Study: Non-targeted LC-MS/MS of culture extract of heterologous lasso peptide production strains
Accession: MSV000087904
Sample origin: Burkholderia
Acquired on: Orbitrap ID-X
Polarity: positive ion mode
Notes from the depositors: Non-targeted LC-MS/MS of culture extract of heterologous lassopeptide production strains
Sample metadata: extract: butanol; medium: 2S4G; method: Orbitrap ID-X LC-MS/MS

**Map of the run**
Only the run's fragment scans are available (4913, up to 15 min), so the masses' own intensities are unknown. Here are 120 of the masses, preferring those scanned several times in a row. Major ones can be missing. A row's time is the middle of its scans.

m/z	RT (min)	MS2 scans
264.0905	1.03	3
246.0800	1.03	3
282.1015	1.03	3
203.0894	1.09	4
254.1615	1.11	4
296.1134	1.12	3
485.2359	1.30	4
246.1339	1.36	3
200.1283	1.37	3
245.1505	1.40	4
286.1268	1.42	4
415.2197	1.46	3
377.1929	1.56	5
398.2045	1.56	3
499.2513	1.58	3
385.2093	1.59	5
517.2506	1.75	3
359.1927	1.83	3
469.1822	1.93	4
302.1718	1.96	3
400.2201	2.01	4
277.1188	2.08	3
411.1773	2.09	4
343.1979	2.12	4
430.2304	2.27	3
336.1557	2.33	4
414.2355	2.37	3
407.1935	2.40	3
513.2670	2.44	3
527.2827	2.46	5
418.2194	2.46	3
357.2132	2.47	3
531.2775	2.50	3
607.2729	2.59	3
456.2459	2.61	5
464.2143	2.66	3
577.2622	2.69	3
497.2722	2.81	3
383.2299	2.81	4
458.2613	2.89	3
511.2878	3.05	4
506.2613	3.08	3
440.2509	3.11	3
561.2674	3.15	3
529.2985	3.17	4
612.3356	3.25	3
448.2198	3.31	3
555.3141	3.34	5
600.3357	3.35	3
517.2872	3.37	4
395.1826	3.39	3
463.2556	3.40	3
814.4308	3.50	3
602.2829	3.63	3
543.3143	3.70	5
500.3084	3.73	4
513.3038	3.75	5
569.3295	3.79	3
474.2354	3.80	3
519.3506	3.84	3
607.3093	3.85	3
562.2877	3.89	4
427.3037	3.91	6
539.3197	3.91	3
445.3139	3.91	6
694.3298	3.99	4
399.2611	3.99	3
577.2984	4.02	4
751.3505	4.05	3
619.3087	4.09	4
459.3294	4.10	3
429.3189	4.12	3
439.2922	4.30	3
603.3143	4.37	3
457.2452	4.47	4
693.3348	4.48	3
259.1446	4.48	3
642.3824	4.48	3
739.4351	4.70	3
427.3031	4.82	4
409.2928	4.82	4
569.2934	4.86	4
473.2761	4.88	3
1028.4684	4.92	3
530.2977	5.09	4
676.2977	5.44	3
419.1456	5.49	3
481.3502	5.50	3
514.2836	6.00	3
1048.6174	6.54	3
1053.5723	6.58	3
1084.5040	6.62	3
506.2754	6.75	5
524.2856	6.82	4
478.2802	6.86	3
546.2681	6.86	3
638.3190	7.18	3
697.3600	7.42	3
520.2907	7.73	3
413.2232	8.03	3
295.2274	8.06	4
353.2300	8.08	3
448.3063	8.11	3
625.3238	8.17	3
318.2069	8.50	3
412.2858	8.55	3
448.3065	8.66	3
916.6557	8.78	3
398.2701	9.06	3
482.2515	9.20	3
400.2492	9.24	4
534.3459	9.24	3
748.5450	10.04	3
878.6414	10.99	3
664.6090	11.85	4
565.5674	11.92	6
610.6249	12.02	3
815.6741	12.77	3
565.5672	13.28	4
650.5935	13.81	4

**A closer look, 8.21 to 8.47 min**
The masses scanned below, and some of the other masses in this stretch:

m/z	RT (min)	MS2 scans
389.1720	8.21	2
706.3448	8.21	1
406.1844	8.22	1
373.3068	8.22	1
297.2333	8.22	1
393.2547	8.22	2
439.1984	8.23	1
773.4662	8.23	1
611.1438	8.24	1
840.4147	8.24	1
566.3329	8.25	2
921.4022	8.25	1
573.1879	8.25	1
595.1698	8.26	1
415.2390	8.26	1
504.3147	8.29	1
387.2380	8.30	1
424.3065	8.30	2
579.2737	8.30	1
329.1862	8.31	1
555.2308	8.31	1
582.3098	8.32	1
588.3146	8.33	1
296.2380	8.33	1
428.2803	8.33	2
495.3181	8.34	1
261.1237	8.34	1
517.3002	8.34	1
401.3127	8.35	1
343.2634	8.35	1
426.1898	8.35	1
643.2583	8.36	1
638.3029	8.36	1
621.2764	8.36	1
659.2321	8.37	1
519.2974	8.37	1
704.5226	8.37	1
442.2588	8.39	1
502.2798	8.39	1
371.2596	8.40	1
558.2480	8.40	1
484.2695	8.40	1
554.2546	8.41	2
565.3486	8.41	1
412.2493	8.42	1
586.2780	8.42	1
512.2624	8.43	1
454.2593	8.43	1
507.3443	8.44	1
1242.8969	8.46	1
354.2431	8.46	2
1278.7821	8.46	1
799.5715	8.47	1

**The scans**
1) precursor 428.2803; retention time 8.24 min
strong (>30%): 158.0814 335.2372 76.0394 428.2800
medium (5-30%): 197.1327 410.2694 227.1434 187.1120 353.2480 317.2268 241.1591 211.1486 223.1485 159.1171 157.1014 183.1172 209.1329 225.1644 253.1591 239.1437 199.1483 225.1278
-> [M+H-2H2O]+ of C26H41NO6; a weak lead is 7-oxo-glycodeoxycholate, CC(CCC(=O)NCC(=O)O)C1CCC2C3C(=O)CC4CC(O)CCC4(C)C3CC(O)C12C or something close to it. Estimated probability 0.51.
Structure candidates for C26H41NO6 [M+H-2H2O]+, most likely first:
  7-oxo-glycodeoxycholate, CC(CCC(=O)NCC(=O)O)C1CCC2C3C(=O)CC4CC(O)CCC4(C)C3CC(O)C12C 0.27
  other 0.73
Assigned peaks:
  428.2800 C26H38NO4+ precursor
  410.2694 C26H36NO3+
  353.2480 C24H33O2+
  335.2372 C24H31O+
  317.2268 C24H29+
  253.1591 C18H21O+
  241.1591 C17H21O+
  239.1437 C17H19O+
  227.1434 C16H19O+
  225.1644 C17H21+
  225.1278 C16H17O+
  223.1485 C17H19+
  211.1486 C16H19+
  209.1329 C16H17+
  199.1483 C15H19+
  197.1327 C15H17+
  187.1120 C13H15O+
  183.1172 C14H15+
  159.1171 C12H15+
  158.0814 C7H12NO3+
  157.1014 C12H13+
  76.0394 C2H6NO2+

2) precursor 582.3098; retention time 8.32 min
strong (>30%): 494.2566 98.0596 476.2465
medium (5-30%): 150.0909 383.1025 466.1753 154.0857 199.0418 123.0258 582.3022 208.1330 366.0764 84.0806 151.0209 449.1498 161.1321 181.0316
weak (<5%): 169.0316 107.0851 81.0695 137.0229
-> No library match. Formula candidates: C30H48NO8S+, score 0.18. Low-mass fragments fit 161.1321 C12H17+, 84.0806 C5H10N+.

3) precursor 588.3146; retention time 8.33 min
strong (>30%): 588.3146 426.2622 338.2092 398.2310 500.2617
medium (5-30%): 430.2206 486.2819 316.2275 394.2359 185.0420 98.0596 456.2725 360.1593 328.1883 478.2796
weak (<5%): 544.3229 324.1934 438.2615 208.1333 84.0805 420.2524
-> Likely formula C30H47NO9 ([M+Na]+, ion C30H47NNaO9+). Estimated probability 0.99.
Assigned peaks:
  588.3146 C30H47NNaO9+ precursor
  544.3229 C29H47NNaO7+
  500.2617 C26H39NNaO7+
  486.2819 C26H41NNaO6+
  456.2725 C25H39NNaO5+
  438.2615 C25H37NNaO4+
  430.2206 C22H33NNaO6+
  426.2622 C24H37NNaO4+
  398.2310 C22H33NNaO4+
  394.2359 C23H33NNaO3+
  338.2092 C20H29NNaO2+
  328.1883 C18H27NNaO3+
  324.1934 C19H27NNaO2+
  316.2275 C20H30NO2+
  208.1333 C12H18NO2+
  185.0420 C6H10NaO5+
  98.0596 C5H8NO+
  84.0805 C5H10N+

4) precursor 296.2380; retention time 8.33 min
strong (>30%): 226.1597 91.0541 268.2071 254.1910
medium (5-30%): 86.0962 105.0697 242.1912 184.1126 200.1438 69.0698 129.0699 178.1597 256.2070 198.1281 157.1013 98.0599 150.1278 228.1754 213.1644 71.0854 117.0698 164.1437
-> Ion formula probably C21H30N+. Estimated probability 0.63.
Assigned peaks:
  268.2071 C19H26N+
  256.2070 C18H26N+
  254.1910 C18H24N+
  242.1912 C17H24N+
  228.1754 C16H22N+
  226.1597 C16H20N+
  213.1644 C16H21+
  200.1438 C14H18N+
  198.1281 C14H16N+
  184.1126 C13H14N+
  178.1597 C12H20N+
  164.1437 C11H18N+
  157.1013 C12H13+
  150.1278 C10H16N+
  129.0699 C10H9+
  117.0698 C9H9+
  105.0697 C8H9+
  91.0541 C7H7+
  86.0962 C5H12N+
  71.0854 C5H11+
  69.0698 C5H9+

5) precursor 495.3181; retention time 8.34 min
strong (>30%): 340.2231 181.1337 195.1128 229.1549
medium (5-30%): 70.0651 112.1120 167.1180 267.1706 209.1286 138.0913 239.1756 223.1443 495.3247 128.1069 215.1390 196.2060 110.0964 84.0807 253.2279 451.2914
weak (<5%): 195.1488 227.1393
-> Likely formula C25H42N4O6 ([M+H]+, ion C25H43N4O6+). This ion alone may not settle the call. Estimated probability 0.73.
Assigned peaks:
  451.2914 C23H39N4O5+
  340.2231 C17H30N3O4+
  267.1706 C14H23N2O3+
  253.2279 C15H29N2O+
  239.1756 C13H23N2O2+
  229.1549 C11H21N2O3+
  227.1393 C11H19N2O3+
  223.1443 C12H19N2O2+
  215.1390 C10H19N2O3+
  209.1286 C11H17N2O2+
  196.2060 C13H26N+
  195.1488 C11H19N2O+
  195.1128 C10H15N2O2+
  181.1337 C10H17N2O+
  167.1180 C9H15N2O+
  138.0913 C8H12NO+
  128.1069 C7H14NO+
  112.1120 C7H14N+
  110.0964 C7H12N+
  84.0807 C5H10N+
  70.0651 C4H8N+

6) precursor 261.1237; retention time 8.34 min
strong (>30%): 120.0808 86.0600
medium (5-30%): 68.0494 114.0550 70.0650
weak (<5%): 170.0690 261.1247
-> Formula C14H16N2O3, ion [M+H]+. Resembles cyclo(Phe-4-Hyp) (O=C1NC(Cc2ccccc2)C(=O)N2CC(O)CC12) but not peak for peak; possibly an isomer.
Assigned peaks:
  261.1247 C14H17N2O3+ precursor
  120.0808 C8H10N+
  114.0550 C5H8NO2+
  86.0600 C4H8NO+
  70.0650 C4H8N+
  68.0494 C4H6N+

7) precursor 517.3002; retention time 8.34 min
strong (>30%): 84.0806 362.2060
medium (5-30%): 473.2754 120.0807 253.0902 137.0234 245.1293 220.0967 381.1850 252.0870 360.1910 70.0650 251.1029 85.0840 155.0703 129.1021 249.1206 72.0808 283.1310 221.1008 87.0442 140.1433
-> Elutes with scan 5, and together they fit one molecule, C25H42N4O6, as [M+H]+ there and [M+Na]+ here. That would make the ion C25H42N4NaO6+.
Assigned peaks:
  362.2060 C17H29N3NaO4+
  283.1310 C16H20NaO3+
  253.0902 C8H14N4NaO4+
  252.0870 C12H14NO5+
  251.1029 C12H15N2O4+
  249.1206 C11H18N2NaO3+
  221.1008 C8H14N4NaO2+
  220.0967 C12H14NO3+
  155.0703 C8H11O3+
  140.1433 C9H18N+
  137.0234 C7H5O3+
  129.1021 C6H13N2O+
  120.0807 C8H10N+
  87.0442 C4H7O2+
  84.0806 C5H10N+
  72.0808 C4H10N+
  70.0650 C4H8N+

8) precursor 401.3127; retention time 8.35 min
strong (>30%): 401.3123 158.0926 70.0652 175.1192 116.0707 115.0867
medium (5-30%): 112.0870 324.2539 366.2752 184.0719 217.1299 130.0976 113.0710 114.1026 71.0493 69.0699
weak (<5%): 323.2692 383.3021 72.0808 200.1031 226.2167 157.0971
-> Neutral formula C20H40N4O4 ([M+H]+); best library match 3-hydroxytetradecanoyl arginine, SMILES CCCCCCCCCCCC(O)CC(=O)NC(CCCNC(=N)N)C(=O)O. Chain isomers are possible.
Assigned peaks:
  401.3123 C20H41N4O4+ precursor
  383.3021 C20H39N4O3+
  366.2752 C20H36N3O3+
  324.2539 C19H34NO3+
  323.2692 C19H35N2O2+
  226.2167 C14H28NO+
  217.1299 C8H17N4O3+
  200.1031 C8H14N3O3+
  184.0719 C7H10N3O3+
  175.1192 C6H15N4O2+
  158.0926 C6H12N3O2+
  157.0971 C7H13N2O2+
  130.0976 C5H12N3O+
  116.0707 C5H10NO2+
  115.0867 C5H11N2O+
  114.1026 C5H12N3+
  113.0710 C5H9N2O+
  112.0870 C5H10N3+
  72.0808 C4H10N+
  71.0493 C4H7O+
  70.0652 C4H8N+
  69.0699 C5H9+

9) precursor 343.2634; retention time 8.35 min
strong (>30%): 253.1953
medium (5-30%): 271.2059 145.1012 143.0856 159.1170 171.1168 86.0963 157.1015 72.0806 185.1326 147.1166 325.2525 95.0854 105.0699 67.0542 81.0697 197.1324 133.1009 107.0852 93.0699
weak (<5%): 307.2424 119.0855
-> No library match. No formula scored well. Low-mass fragments fit 171.1168 C13H15+, 159.1170 C12H15+, 157.1015 C12H13+, 147.1166 C11H15+, 145.1012 C11H13+, 143.0856 C11H11+, 133.1009 C10H13+, 107.0852 C8H11+, 105.0699 C8H9+, 95.0854 C7H11+, 93.0699 C7H9+, 86.0963 C5H12N+, 81.0697 C6H9+, 72.0806 C4H10N+, 67.0542 C5H7+.

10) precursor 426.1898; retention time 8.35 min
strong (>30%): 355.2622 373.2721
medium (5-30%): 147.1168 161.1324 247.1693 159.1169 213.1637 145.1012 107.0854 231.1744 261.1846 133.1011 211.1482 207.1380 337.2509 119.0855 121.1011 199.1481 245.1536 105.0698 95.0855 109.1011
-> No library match. No formula scored well. Low-mass fragments fit 161.1324 C12H17+, 159.1169 C12H15+, 147.1168 C11H15+, 145.1012 C11H13+, 133.1011 C10H13+, 121.1011 C9H13+, 119.0855 C9H11+, 109.1011 C8H13+, 107.0854 C8H11+, 105.0698 C8H9+, 95.0855 C7H11+.

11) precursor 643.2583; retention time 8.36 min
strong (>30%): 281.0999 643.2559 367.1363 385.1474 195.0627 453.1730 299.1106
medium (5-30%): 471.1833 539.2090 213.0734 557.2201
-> Likely CC(O)CC(=O)OC(C)CC(=O)OC(C)CC(=O)OC(C)CC(=O)OC(C)CC(=O)OC(C)CC(=O)OC(C)CC(=O)O (C28H44O15, [M+Na]+). Estimated probability 0.80.
Structure candidates for C28H44O15 [M+Na]+, most likely first:
  CC(O)CC(=O)OC(C)CC(=O)OC(C)CC(=O)OC(C)CC(=O)OC(C)CC(=O)OC(C)CC(=O)OC(C)CC(=O)O 0.80
  other 0.20
Assigned peaks:
  643.2559 C28H44NaO15+ precursor
  557.2201 C24H38NaO13+
  539.2090 C24H36NaO12+
  471.1833 C20H32NaO11+
  453.1730 C20H30NaO10+
  385.1474 C16H26NaO9+
  367.1363 C16H24NaO8+
  299.1106 C12H20NaO7+
  281.0999 C12H18NaO6+
  213.0734 C8H14NaO5+
  195.0627 C8H12NaO4+

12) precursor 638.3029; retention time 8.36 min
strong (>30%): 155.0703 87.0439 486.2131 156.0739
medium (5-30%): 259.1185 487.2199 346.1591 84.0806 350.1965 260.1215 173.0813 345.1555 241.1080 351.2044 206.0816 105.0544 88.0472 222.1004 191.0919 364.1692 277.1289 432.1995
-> Appears at about the same time as scan 11, and together they fit one molecule, C28H44O15, as [M+Na]+ there and [M+NH4]+ here. The ion is then C28H48NO15+.
Assigned peaks:
  487.2199 C26H33NO8+•
  351.2044 C19H29NO5+•
  350.1965 C19H28NO5+
  346.1591 C26H20N+
  345.1555 C16H25O8+
  277.1289 C12H21O7+
  259.1185 C12H19O6+
  241.1080 C12H17O5+
  206.0816 C11H12NO3+
  191.0919 C8H15O5+
  173.0813 C8H13O4+
  155.0703 C8H11O3+
  105.0544 C4H9O3+
  87.0439 C4H7O2+
  84.0806 C5H10N+

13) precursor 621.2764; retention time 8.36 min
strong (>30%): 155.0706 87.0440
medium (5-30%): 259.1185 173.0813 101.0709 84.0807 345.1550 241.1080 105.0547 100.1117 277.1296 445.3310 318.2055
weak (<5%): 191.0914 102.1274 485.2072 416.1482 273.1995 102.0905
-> Appears at about the same time as scan 11, and together they fit one molecule, C28H44O15, as [M+Na]+ there and [M+H]+ here. From this scan alone: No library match. No formula scored well. Low-mass fragments fit 155.0706 C8H11O3+, 105.0547 C4H9O3+, 101.0709 C4H9N2O+, 100.1117 C6H14N+, 87.0440 C4H7O2+, 84.0807 C5H10N+.

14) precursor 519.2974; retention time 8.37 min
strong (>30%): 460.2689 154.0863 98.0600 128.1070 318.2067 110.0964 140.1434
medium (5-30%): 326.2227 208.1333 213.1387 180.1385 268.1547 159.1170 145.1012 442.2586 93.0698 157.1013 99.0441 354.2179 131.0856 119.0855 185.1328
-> Ion formula probably C30H39N4O4+. A better scan would help confirm this. Estimated probability 0.79.
Assigned peaks:
  442.2586 C24H34N4O4+•
  354.2179 C21H28N3O2+
  326.2227 C20H28N3O+
  318.2067 C19H28NO3+
  268.1547 C14H22NO4+
  213.1387 C14H17N2+
  208.1333 C12H18NO2+
  185.1328 C14H17+
  180.1385 C11H18NO+
  159.1170 C12H15+
  157.1013 C12H13+
  154.0863 C8H12NO2+
  145.1012 C11H13+
  140.1434 C9H18N+
  131.0856 C10H11+
  128.1070 C7H14NO+
  119.0855 C9H11+
  110.0964 C7H12N+
  99.0441 C5H7O2+
  98.0600 C5H8NO+
  93.0698 C7H9+

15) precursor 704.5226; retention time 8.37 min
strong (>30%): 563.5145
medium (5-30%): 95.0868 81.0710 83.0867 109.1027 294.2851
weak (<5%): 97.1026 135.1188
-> Composition C38H75NO8P+; not identified further. Estimated probability 0.91. Class: Glycerophospholipids.
Assigned peaks:
  563.5145 C33H72O4P+

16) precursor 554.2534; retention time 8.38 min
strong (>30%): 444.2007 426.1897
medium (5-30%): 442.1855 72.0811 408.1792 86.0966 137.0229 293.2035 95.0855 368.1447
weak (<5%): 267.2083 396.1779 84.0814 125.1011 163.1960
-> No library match. No formula scored well. Low-mass fragments fit 95.0855 C7H11+, 86.0966 C5H12N+, 72.0811 C4H10N+.

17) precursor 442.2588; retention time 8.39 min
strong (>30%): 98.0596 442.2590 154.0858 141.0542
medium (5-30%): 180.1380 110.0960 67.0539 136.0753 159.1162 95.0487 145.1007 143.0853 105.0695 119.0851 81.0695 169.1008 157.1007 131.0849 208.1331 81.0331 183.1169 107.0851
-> Composition C26H36NO5+; not identified further. Estimated probability 0.98.
Assigned peaks:
  442.2590 C26H36NO5+ precursor
  208.1331 C12H18NO2+
  183.1169 C14H15+
  180.1380 C11H18NO+
  169.1008 C13H13+
  159.1162 C12H15+
  157.1007 C12H13+
  154.0858 C8H12NO2+
  145.1007 C11H13+
  143.0853 C11H11+
  141.0542 C7H9O3+
  136.0753 C8H10NO+
  131.0849 C10H11+
  119.0851 C9H11+
  110.0960 C7H12N+
  107.0851 C8H11+
  105.0695 C8H9+
  98.0596 C5H8NO+
  95.0487 C6H7O+
  81.0695 C6H9+
  81.0331 C5H5O+
  67.0539 C5H7+

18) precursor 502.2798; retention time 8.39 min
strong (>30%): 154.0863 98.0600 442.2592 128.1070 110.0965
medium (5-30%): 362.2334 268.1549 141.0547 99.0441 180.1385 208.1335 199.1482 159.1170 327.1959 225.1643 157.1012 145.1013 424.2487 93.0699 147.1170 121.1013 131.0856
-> Likely formula C28H41NO8 ([M+H-H2O]+, ion C28H40NO7+). Estimated probability 0.78.
Structure candidates for C28H41NO8 [M+H-H2O]+, most likely first:
  Thailanstatin D, CC(=O)OC(C)C=CC(=O)NC1CC(C)C(CC=C(C)C=CC2CC3(CO3)CC(CC(=O)O)O2)OC1C 0.19
  CC(=O)OC(C)C=CC(=O)NC1CC(C)C(CC=C(C)C=CC2OC(CC=O)CC3(CO3)C2O)OC1C 0.07
  Spliceostatin D, C=C1CC(CC(=O)O)OC(C=CC(C)=CCC2OC(C)C(NC(=O)C=CC(C)OC(C)=O)CC2C)C1O 0.06
  other 0.68
Assigned peaks:
  442.2592 C26H36NO5+
  424.2487 C26H34NO4+
  362.2334 C21H32NO4+
  327.1959 C21H27O3+
  268.1549 C14H22NO4+
  225.1643 C17H21+
  208.1335 C12H18NO2+
  199.1482 C15H19+
  180.1385 C11H18NO+
  159.1170 C12H15+
  157.1012 C12H13+
  154.0863 C8H12NO2+
  147.1170 C11H15+
  145.1013 C11H13+
  141.0547 C7H9O3+
  131.0856 C10H11+
  128.1070 C7H14NO+
  121.1013 C9H13+
  110.0965 C7H12N+
  99.0441 C5H7O2+
  98.0600 C5H8NO+
  93.0699 C7H9+

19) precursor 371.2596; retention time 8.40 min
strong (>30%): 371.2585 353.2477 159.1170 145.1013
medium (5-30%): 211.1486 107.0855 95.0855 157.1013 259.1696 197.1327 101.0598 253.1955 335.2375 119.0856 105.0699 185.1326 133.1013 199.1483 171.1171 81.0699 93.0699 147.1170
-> Composition C24H35O3+; not identified further. Possibly formed in the source. Estimated probability 1.00.
Assigned peaks:
  371.2585 C24H35O3+ precursor
  353.2477 C24H33O2+
  335.2375 C24H31O+
  259.1696 C17H23O2+
  253.1955 C19H25+
  211.1486 C16H19+
  199.1483 C15H19+
  197.1327 C15H17+
  185.1326 C14H17+
  171.1171 C13H15+
  159.1170 C12H15+
  157.1013 C12H13+
  147.1170 C11H15+
  145.1013 C11H13+
  133.1013 C10H13+
  119.0856 C9H11+
  107.0855 C8H11+
  105.0699 C8H9+
  101.0598 C5H9O2+
  95.0855 C7H11+
  93.0699 C7H9+
  81.0699 C6H9+

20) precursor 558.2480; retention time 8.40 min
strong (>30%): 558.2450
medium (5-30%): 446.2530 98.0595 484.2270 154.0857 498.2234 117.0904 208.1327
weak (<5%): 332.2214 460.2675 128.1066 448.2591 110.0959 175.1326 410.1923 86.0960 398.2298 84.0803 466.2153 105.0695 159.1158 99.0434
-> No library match. No formula scored well. Low-mass fragments fit 110.0959 C7H12N+, 105.0695 C8H9+, 86.0960 C5H12N+, 84.0803 C5H10N+.

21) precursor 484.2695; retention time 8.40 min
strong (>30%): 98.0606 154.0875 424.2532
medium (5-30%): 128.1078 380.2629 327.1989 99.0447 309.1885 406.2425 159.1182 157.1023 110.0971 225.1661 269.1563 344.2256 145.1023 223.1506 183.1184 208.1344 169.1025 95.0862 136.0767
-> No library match. No formula scored well. Low-mass fragments fit 110.0971 C7H12N+, 99.0447 C5H7O2+, 98.0606 C5H8NO+, 95.0862 C7H11+.

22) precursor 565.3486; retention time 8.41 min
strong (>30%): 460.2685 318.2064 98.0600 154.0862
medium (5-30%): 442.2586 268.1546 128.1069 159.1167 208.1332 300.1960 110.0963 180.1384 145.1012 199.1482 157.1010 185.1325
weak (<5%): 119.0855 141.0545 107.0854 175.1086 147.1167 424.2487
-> Likely formula C30H45NO8 ([M+NH4]+, ion C30H49N2O8+). Estimated probability 0.79.
Structure candidates for C30H45NO8 [M+NH4]+, most likely first:
  CC(C=CC1CC2(CO2)CC(CC(=O)O)O1)=CCC1OC(C)C(NC(=O)C=CC(C)OC(=O)C(C)C)CC1C (in silico) 0.09
  COC(=O)CC1CC2(CO2)C(C)C(C=CC(C)=CCC2OC(C)C(NC(=O)C=CC(C)OC(C)=O)CC2C)O1 0.06
  CCC(=O)CC1CC2(CO2)C(O)C(C=CC(C)=CCC2OC(C)C(NC(=O)C=CC(C)OC(C)=O)CC2C)O1 0.06
  other 0.79
Assigned peaks:
  460.2685 C26H38NO6+
  318.2064 C19H28NO3+
  300.1960 C19H26NO2+
  268.1546 C14H22NO4+
  208.1332 C12H18NO2+
  199.1482 C15H19+
  185.1325 C14H17+
  180.1384 C11H18NO+
  175.1086 C7H15N2O3+
  159.1167 C12H15+
  157.1010 C12H13+
  154.0862 C8H12NO2+
  147.1167 C11H15+
  145.1012 C11H13+
  141.0545 C7H9O3+
  128.1069 C7H14NO+
  119.0855 C9H11+
  110.0963 C7H12N+
  107.0854 C8H11+
  98.0600 C5H8NO+

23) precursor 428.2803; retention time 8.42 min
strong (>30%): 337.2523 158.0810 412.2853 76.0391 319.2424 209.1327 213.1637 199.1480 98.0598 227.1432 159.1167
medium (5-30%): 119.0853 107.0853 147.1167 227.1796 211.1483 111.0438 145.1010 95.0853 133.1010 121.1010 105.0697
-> Ion formula probably C26H38NO4+. Estimated probability 0.76.
Assigned peaks:
  337.2523 C24H33O+
  319.2424 C24H31+
  227.1796 C17H23+
  227.1432 C16H19O+
  213.1637 C16H21+
  211.1483 C16H19+
  209.1327 C16H17+
  199.1480 C15H19+
  159.1167 C12H15+
  158.0810 C7H12NO3+
  147.1167 C11H15+
  145.1010 C11H13+
  133.1010 C10H13+
  121.1010 C9H13+
  119.0853 C9H11+
  111.0438 C6H7O2+
  107.0853 C8H11+
  105.0697 C8H9+
  98.0598 C5H8NO+
  95.0853 C7H11+
  76.0391 C2H6NO2+

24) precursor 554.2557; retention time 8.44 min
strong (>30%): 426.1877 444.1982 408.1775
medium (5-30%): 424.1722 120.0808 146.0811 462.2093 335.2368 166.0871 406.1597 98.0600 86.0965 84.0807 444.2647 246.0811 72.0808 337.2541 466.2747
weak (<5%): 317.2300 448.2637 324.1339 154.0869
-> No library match. No formula scored well. Low-mass fragments fit 146.0811 C6H12NO3+, 120.0808 C8H10N+, 98.0600 C5H8NO+, 86.0965 C5H12N+, 84.0807 C5H10N+, 72.0808 C4H10N+.

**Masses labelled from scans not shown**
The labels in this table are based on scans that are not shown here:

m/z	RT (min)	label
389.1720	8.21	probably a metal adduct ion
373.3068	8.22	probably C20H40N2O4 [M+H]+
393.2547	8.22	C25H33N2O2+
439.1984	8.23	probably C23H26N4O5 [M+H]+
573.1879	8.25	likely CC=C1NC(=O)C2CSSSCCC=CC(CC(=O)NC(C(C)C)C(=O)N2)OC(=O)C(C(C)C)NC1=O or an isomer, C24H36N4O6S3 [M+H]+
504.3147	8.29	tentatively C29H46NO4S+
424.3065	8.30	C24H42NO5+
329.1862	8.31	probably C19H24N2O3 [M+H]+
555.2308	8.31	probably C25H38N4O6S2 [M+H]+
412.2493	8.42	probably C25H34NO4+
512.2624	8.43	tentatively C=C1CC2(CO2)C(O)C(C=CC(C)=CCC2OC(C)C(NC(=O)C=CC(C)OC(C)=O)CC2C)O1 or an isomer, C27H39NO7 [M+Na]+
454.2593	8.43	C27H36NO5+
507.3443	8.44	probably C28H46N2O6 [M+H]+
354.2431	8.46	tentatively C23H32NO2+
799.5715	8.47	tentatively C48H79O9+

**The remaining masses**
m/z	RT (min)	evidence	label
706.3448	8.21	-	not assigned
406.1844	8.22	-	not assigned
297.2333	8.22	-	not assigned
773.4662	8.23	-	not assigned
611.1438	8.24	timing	probably [M+K]+ of the molecule that gives 573.1879 (C24H36N4O6S3)
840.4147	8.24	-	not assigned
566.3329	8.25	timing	probably [M+H]+ of the molecule that gives 588.3146 (C30H47NO9)
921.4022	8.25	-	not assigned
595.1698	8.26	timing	probably [M+Na]+ of the molecule that gives 573.1879 (C24H36N4O6S3)
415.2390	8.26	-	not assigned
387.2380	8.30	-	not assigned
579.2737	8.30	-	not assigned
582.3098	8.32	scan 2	not assigned
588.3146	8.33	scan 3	probably C30H47NO9 [M+Na]+
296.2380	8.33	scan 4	tentatively C21H30N+
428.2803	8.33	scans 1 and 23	tentatively 7-oxo-glycodeoxycholate or an isomer, C26H41NO6 [M+H-2H2O]+
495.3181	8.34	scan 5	probably C25H42N4O6 [M+H]+
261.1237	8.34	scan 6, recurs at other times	tentatively cyclo(Phe-4-Hyp) or an isomer, C14H16N2O3 [M+H]+ (perhaps background, or a peak's tail)
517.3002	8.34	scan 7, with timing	probably [M+Na]+ of the molecule that gives 495.3181 (C25H42N4O6)
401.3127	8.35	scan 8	putatively 3-hydroxytetradecanoyl arginine or an isomer, C20H40N4O4 [M+H]+
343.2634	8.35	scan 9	not assigned
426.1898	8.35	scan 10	not assigned
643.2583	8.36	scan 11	likely CC(O)CC(=O)OC(C)CC(=O)OC(C)CC(=O)OC(C)CC(=O)OC(C)CC(=O)OC(C)CC(=O)OC(C)CC(=O)O, C28H44O15 [M+Na]+, usually a lab contaminant
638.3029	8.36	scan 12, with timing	probably [M+NH4]+ of the molecule that gives 643.2583 (C28H44O15), usually a lab contaminant
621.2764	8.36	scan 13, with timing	probably [M+H]+ of the molecule that gives 643.2583 (C28H44O15), usually a lab contaminant
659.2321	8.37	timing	probably [M+K]+ of the molecule that gives 643.2583 (C28H44O15), usually a lab contaminant
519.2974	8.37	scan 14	tentatively C30H39N4O4+
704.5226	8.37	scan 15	C38H75NO8P+
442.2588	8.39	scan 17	C26H36NO5+
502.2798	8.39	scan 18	probably C28H41NO8 [M+H-H2O]+
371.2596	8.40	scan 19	C24H35O3+
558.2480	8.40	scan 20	not assigned
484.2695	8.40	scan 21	not assigned
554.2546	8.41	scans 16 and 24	not assigned
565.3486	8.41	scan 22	probably C30H45NO8 [M+NH4]+
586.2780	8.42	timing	probably [M+K]+ of the molecule that gives 565.3486 (C30H45NO8)
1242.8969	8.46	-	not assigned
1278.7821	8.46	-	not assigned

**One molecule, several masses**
- At 8.25 min, 3 masses probably come from one molecule, likely CC=C1NC(=O)C2CSSSCCC=CC(CC(=O)NC(C(C)C)C(=O)N2)OC(=O)C(C(C)C)NC1=O or an isomer (C24H36N4O6S3): 573.1879 [M+H]+, 595.1698 [M+Na]+ and 611.1438 [M+K]+.
- At 8.33 min, 2 masses probably come from one molecule, C30H47NO9: 588.3146 [M+Na]+ and 566.3329 [M+H]+.
- At 8.34 min, 2 masses probably come from one molecule, C25H42N4O6: 495.3181 [M+H]+ and 517.3002 [M+Na]+.
- At 8.36 min, 4 masses probably come from one molecule, likely CC(O)CC(=O)OC(C)CC(=O)OC(C)CC(=O)OC(C)CC(=O)OC(C)CC(=O)OC(C)CC(=O)OC(C)CC(=O)O (C28H44O15), usually a lab contaminant: 643.2583 [M+Na]+, 621.2764 [M+H]+, 638.3029 [M+NH4]+ and 659.2321 [M+K]+.
- At 8.41 min, 2 masses probably come from one molecule, C30H45NO8: 565.3486 [M+NH4]+ and 586.2780 [M+K]+.